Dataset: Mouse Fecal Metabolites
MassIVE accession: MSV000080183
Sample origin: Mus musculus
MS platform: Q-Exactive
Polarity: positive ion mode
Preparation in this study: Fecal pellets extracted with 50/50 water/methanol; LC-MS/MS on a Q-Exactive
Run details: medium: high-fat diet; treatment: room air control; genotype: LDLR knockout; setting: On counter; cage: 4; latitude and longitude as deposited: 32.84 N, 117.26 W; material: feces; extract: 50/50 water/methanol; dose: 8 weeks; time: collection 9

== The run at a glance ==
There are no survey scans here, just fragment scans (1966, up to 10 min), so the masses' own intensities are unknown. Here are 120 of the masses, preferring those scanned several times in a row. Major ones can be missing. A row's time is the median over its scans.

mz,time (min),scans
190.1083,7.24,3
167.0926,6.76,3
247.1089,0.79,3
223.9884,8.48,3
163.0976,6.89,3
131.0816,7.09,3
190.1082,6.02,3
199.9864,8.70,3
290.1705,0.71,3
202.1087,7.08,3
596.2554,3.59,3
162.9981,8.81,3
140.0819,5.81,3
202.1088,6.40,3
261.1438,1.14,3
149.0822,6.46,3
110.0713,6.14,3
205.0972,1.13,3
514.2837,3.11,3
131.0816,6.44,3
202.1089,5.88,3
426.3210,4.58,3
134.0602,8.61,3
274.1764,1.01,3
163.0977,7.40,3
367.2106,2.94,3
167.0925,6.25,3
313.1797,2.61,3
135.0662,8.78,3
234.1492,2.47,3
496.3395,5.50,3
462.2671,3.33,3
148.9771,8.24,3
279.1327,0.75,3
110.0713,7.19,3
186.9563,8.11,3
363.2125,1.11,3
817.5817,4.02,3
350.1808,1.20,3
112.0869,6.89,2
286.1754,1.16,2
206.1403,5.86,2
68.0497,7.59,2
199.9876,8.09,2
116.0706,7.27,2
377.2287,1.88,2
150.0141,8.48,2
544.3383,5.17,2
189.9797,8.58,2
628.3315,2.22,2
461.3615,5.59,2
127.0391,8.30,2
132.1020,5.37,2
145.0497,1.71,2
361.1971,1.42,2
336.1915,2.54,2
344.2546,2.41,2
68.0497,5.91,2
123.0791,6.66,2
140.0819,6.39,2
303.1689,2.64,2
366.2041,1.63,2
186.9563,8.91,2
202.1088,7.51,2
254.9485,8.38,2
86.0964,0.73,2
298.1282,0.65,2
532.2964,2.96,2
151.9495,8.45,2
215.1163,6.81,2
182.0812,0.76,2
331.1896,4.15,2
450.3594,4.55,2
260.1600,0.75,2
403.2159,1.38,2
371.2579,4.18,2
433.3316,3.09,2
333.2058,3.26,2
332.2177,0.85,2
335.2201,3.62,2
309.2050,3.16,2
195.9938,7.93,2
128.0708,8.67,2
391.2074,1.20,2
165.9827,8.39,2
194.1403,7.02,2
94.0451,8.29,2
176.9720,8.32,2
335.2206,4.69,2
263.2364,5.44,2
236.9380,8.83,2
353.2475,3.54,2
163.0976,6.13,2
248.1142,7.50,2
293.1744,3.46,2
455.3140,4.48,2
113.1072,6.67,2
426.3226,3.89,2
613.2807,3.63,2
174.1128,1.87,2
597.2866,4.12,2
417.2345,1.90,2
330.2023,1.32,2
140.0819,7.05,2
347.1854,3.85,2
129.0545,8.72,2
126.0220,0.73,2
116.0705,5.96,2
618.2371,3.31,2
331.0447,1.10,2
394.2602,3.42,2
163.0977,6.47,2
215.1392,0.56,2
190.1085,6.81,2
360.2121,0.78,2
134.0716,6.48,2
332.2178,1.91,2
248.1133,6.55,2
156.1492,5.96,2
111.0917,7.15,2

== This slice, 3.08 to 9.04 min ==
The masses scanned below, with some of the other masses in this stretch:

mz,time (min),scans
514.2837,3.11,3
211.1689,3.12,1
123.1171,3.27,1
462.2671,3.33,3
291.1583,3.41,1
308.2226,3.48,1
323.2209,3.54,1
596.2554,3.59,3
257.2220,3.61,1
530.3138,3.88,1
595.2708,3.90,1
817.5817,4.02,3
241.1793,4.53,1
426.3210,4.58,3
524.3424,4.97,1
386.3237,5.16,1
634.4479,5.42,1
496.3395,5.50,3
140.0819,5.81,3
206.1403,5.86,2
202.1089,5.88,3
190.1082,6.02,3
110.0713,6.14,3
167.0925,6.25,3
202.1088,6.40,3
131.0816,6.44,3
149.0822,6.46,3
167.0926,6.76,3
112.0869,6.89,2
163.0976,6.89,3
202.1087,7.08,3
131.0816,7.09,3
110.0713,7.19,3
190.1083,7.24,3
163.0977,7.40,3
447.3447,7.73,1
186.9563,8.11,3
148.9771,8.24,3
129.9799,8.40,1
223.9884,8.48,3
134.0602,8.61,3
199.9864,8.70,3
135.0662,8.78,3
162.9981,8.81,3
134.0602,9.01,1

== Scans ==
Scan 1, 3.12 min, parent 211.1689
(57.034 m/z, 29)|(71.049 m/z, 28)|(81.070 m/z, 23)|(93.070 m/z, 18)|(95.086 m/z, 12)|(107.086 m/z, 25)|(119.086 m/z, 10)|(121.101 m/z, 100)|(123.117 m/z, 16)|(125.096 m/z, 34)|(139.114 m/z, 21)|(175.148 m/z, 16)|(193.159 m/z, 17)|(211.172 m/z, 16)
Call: Ion formula C13H23O2+; adduct and structure open.
Peaks: 193.159 C13H21O+ (loss of H2O); 175.148 C13H19+ (loss of 2 H2O); 125.096 C8H13O+ (loss of C5H10O); 123.117 C9H15+ (loss of C4H8O2); 121.101 C9H13+ (loss of C4H10O2); 107.086 C8H11+ (loss of C5H12O2); 95.086 C7H11+ (loss of C6H12O2); 93.070 C7H9+ (loss of C6H14O2); 81.070 C6H9+ (loss of C7H14O2); 71.049 C4H7O+ (loss of C9H16O); 57.034 C3H5O+ (loss of C10H18O)

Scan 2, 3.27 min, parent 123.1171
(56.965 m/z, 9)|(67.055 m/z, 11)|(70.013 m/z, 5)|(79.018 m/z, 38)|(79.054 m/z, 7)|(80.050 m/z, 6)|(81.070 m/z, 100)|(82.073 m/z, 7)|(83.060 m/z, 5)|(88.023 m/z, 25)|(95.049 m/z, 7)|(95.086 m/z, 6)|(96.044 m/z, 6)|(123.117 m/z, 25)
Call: Ion formula C9H15+; adduct and structure open.
Peaks: 123.117 precursor; 95.086 C7H11+ (loss of C2H4); 81.070 C6H9+ (loss of C3H6); 79.054 C6H7+ (loss of C3H8); 67.055 C5H7+ (loss of C4H8)

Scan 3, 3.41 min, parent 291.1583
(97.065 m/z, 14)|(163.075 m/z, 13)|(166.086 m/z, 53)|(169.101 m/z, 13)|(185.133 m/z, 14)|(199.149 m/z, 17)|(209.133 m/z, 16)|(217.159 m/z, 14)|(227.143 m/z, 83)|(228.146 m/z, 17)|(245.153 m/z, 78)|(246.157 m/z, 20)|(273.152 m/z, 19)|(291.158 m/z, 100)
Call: C17H23O4+; most likely C17H22O4 as [M+H]+. No structure assigned.
Peaks: 291.158 precursor; 245.153 C16H21O2+ (loss of CH2O2); 227.143 C16H19O+ (loss of CH2O2 + H2O); 217.159 C15H21O+ (loss of C2H2O3); 209.133 C16H17+; 199.149 C15H19+ (loss of C2H4O4); 185.133 C14H17+ (loss of C3H6O4); 169.101 C13H13+ (loss of C4H10O4); 163.075 C10H11O2+ (loss of C7H12O2); 97.065 C6H9O+ (loss of C11H14O3)

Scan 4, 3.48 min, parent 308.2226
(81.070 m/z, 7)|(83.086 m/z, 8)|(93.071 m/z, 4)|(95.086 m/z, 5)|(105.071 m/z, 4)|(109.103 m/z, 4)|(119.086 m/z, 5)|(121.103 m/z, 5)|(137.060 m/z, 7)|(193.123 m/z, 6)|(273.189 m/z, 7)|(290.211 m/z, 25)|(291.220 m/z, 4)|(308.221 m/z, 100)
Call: Best ion formula, uncertain: C18H30NO3+.
Peaks: 308.221 precursor; 291.220 C18H29NO2+•; 290.211 C18H28NO2+ (loss of H2O); 193.123 C12H17O2+ (loss of C6H13NO); 137.060 C8H9O2+ (loss of C10H21NO); 119.086 C9H11+ (loss of C9H19NO3); 105.071 C8H9+; 95.086 C7H11+; 93.071 C7H9+; 83.086 C6H11+; 81.070 C6H9+

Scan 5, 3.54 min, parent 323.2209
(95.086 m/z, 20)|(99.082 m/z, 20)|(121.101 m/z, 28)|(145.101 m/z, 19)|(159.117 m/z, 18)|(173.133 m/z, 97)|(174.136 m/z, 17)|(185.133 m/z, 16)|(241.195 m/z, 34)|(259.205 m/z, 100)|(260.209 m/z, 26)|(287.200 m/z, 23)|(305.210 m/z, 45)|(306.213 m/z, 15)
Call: Ion formula C19H31O4+; adduct and structure open.
Peaks: 305.210 C19H29O3+ (loss of H2O); 287.200 C19H27O2+ (loss of 2 H2O); 259.205 C18H27O+ (loss of CH2O2 + H2O); 241.195 C18H25+; 173.133 C13H17+ (loss of C6H14O4); 159.117 C12H15+ (loss of C7H16O4); 145.101 C11H13+ (loss of C8H18O4); 121.101 C9H13+; 95.086 C7H11+

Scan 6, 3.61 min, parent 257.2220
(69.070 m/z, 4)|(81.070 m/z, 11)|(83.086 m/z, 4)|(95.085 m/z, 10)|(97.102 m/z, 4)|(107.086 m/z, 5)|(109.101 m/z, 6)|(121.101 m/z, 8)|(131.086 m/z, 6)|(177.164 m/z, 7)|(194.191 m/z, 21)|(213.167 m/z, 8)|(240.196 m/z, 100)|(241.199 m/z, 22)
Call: C14H29N2O2+; most likely C14H28N2O2 as [M+H]+. No structure assigned. Class: Fatty Acyls.
Candidates, with the chance of each: tetradecanediamide, NC(=O)CCCCCCCCCCCCC(N)=O as [M+H]+: 44%; 13-cyanotridecanoic acid, N#CCCCCCCCCCCCCC(=O)O as [M+NH4]+: 7%; none of these: 49%
Peaks: 240.196 C14H26NO2+ (loss of NH3); 194.191 C13H24N+ (loss of CH5NO2); 177.164 C13H21+; 131.086 C10H11+; 121.101 C9H13+; 109.101 C8H13+ (loss of C6H16N2O2); 107.086 C8H11+; 97.102 C7H13+ (loss of C7H16N2O2); 95.085 C7H11+ (loss of C7H18N2O2); 83.086 C6H11+ (loss of C8H18N2O2); 81.070 C6H9+ (loss of C8H20N2O2); 69.070 C5H9+ (loss of C9H20N2O2)

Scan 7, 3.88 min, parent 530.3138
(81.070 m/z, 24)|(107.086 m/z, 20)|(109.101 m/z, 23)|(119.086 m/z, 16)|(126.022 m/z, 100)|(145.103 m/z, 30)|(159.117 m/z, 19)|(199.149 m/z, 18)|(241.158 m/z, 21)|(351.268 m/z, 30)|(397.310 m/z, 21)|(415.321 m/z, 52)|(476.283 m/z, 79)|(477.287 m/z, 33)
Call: C27H48NO7S+; most likely C27H47NO7S as [M+H]+. No structure assigned. Class: Steroids and steroid derivatives.
Candidates for C27H47NO7S [M+H]+, with the chance of each: CC(CCCC(=O)NCCS(=O)(=O)O)C1CCC2C3C(O)CC4CC(O)CCC4(C)C3CC(O)C12C (in silico): 14%; none of these: 86%
Peaks: 476.283 C27H42NO4S+ (loss of 3 H2O); 351.268 C25H35O+; 241.158 C17H21O+; 199.149 C15H19+; 159.117 C12H15+; 126.022 C2H8NO3S+; 119.086 C9H11+; 109.101 C8H13+; 107.086 C8H11+; 81.070 C6H9+

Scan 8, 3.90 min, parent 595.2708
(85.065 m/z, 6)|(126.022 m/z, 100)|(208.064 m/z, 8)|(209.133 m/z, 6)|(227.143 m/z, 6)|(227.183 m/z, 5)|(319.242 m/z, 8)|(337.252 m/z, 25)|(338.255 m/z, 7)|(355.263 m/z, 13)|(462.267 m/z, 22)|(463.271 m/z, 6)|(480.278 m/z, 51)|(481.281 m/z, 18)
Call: Ion formula C26H47N2O9S2+; adduct and structure open. This ion alone may not settle the call.
Peaks: 480.278 C23H46NO5S2+ (loss of C3HNO4); 462.267 C22H40NO9+ (loss of C4H7NS2); 355.263 C24H35O2+; 227.183 C14H27S+; 227.143 C16H19O+; 208.064 C7H14NO4S+; 126.022 C2H8NO3S+; 85.065 C5H9O+

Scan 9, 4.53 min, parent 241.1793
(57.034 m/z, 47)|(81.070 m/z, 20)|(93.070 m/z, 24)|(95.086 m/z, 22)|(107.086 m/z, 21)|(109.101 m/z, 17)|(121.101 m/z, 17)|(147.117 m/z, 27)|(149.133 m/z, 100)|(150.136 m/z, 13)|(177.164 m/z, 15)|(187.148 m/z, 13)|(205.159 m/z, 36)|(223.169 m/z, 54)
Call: C14H25O3+; most likely C14H24O3 as [M+H]+. No structure assigned.
Peaks: 223.169 C14H23O2+ (loss of H2O); 205.159 C14H21O+ (loss of 2 H2O); 187.148 C14H19+ (loss of 3 H2O); 177.164 C13H21+ (loss of CH2O2 + H2O); 149.133 C11H17+ (loss of C3H8O3); 147.117 C11H15+; 121.101 C9H13+ (loss of C5H12O3); 109.101 C8H13+ (loss of C6H12O3); 107.086 C8H11+ (loss of C6H14O3); 95.086 C7H11+ (loss of C7H14O3); 93.070 C7H9+ (loss of C7H16O3); 81.070 C6H9+ (loss of C8H16O3); 57.034 C3H5O+ (loss of C11H20O2)

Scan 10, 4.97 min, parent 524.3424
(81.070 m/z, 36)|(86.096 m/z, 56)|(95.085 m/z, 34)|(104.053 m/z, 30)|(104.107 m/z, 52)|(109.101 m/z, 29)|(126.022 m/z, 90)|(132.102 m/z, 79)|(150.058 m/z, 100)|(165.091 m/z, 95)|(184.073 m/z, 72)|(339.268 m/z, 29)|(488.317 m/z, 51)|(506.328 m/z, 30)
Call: Level 3: C29H49NO5S | [M+H]+ | Met-CDCA or isomer | CSCCC(NC(=O)CCC(C)C1CCC2C3C(O)CC4CC(O)CCC4(C)C3CCC12C)C(=O)O.
Peaks: 488.317 C29H46NO3S+ (loss of 2 H2O); 339.268 C24H35O+; 165.091 C10H13O2+; 150.058 C5H12NO2S+; 132.102 C6H14NO2+; 126.022 C2H8NO3S+; 109.101 C8H13+; 104.107 C5H14NO+; 104.053 C4H10NS+; 95.085 C7H11+; 86.096 C5H12N+; 81.070 C6H9+

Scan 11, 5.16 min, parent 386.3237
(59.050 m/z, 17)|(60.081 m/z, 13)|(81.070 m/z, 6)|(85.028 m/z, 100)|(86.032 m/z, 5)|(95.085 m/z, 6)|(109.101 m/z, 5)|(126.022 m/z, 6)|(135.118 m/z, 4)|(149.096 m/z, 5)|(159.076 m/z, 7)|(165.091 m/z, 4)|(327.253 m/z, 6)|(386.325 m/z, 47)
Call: Ion formula C22H44NO4+; adduct and structure open. Class: Fatty Acyls.
Peaks: 386.325 precursor; 327.253 C19H35O4+ (loss of C3H9N); 149.096 C10H13O+; 109.101 C8H13+; 95.085 C7H11+; 85.028 C4H5O2+; 81.070 C6H9+; 60.081 C3H10N+; 59.050 C3H7O+

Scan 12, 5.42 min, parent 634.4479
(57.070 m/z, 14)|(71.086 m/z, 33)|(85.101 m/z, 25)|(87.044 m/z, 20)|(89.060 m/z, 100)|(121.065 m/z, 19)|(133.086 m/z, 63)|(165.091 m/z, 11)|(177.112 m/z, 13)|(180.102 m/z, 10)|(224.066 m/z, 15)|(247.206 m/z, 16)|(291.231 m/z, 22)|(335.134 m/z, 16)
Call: Formula C33H60O10, ion [M+NH4]+. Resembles Nonoxynol-9 (CCCCCCCCCc1ccc(OCCOCCOCCOCCOCCOCCOCCOCCOCCO)cc1) but not peak for peak; possibly an isomer. Class: Benzenoids / Phenol ethers.
Peaks: 291.231 C19H31O2+; 247.206 C17H27O+; 177.112 C8H17O4+; 165.091 C10H13O2+; 133.086 C6H13O3+; 121.065 C8H9O+; 89.060 C4H9O2+; 87.044 C4H7O2+; 85.101 C6H13+; 71.086 C5H11+; 57.070 C4H9+

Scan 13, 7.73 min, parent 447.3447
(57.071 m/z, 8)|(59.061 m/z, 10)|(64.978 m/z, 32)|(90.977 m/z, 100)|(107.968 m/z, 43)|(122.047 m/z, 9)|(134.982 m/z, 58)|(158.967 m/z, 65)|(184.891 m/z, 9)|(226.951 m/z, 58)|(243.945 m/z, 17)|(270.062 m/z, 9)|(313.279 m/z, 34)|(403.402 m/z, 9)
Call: Fragments with one fitting formula: 59.061 C2H7N2+, 57.071 C4H9+. No formula scored well. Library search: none.

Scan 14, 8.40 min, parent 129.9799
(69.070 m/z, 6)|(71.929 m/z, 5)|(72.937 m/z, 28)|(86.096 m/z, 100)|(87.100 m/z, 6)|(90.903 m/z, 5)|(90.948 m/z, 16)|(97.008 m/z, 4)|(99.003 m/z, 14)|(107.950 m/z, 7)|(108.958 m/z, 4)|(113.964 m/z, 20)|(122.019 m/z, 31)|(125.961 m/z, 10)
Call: No formula scored well. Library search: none.

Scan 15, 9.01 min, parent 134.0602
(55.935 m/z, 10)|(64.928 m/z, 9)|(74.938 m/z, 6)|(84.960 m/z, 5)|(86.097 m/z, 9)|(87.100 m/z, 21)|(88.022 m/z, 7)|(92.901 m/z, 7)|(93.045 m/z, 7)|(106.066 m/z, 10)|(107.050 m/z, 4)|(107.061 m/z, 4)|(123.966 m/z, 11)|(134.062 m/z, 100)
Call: Precursor loses HCN to 107.050, CO to 106.066. Fragments with one fitting formula: 107.050 C7H7O+. No formula scored well. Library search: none.

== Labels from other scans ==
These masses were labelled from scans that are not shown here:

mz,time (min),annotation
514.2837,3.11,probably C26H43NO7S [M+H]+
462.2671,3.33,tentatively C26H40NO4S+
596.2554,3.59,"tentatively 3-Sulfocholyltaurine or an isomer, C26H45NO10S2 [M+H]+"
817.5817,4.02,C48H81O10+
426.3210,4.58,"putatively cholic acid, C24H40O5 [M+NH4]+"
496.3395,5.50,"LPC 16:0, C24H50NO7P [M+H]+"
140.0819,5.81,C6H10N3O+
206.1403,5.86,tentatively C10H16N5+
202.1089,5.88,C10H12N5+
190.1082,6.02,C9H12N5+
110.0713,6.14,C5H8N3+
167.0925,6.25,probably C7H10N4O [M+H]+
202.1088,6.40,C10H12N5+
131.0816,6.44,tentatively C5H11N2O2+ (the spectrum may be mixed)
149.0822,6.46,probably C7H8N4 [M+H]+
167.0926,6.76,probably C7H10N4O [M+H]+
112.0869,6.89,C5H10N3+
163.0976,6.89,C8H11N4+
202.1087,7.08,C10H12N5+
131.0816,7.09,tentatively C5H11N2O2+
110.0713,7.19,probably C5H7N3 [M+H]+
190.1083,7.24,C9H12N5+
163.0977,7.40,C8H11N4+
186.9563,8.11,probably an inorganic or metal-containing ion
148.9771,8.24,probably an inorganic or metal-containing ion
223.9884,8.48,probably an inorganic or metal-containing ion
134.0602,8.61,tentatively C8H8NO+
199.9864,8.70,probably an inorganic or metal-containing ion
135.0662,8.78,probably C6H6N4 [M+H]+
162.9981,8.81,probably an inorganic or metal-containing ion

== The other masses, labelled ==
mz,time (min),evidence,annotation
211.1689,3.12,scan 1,C13H23O2+
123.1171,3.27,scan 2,C9H15+
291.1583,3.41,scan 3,probably C17H22O4 [M+H]+
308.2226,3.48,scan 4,tentatively C18H30NO3+
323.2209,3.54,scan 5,C19H31O4+
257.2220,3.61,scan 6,probably C14H28N2O2 [M+H]+
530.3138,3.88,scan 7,probably C27H47NO7S [M+H]+
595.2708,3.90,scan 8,probably C26H47N2O9S2+
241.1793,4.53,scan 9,probably C14H24O3 [M+H]+
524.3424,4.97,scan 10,"tentatively Met-CDCA or an isomer, C29H49NO5S [M+H]+"
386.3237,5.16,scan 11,C22H44NO4+
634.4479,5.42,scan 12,"tentatively Nonoxynol-9 or an isomer, C33H60O10 [M+NH4]+, usually a lab contaminant"
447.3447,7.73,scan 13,not assigned
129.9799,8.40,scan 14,not assigned
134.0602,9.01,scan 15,not assigned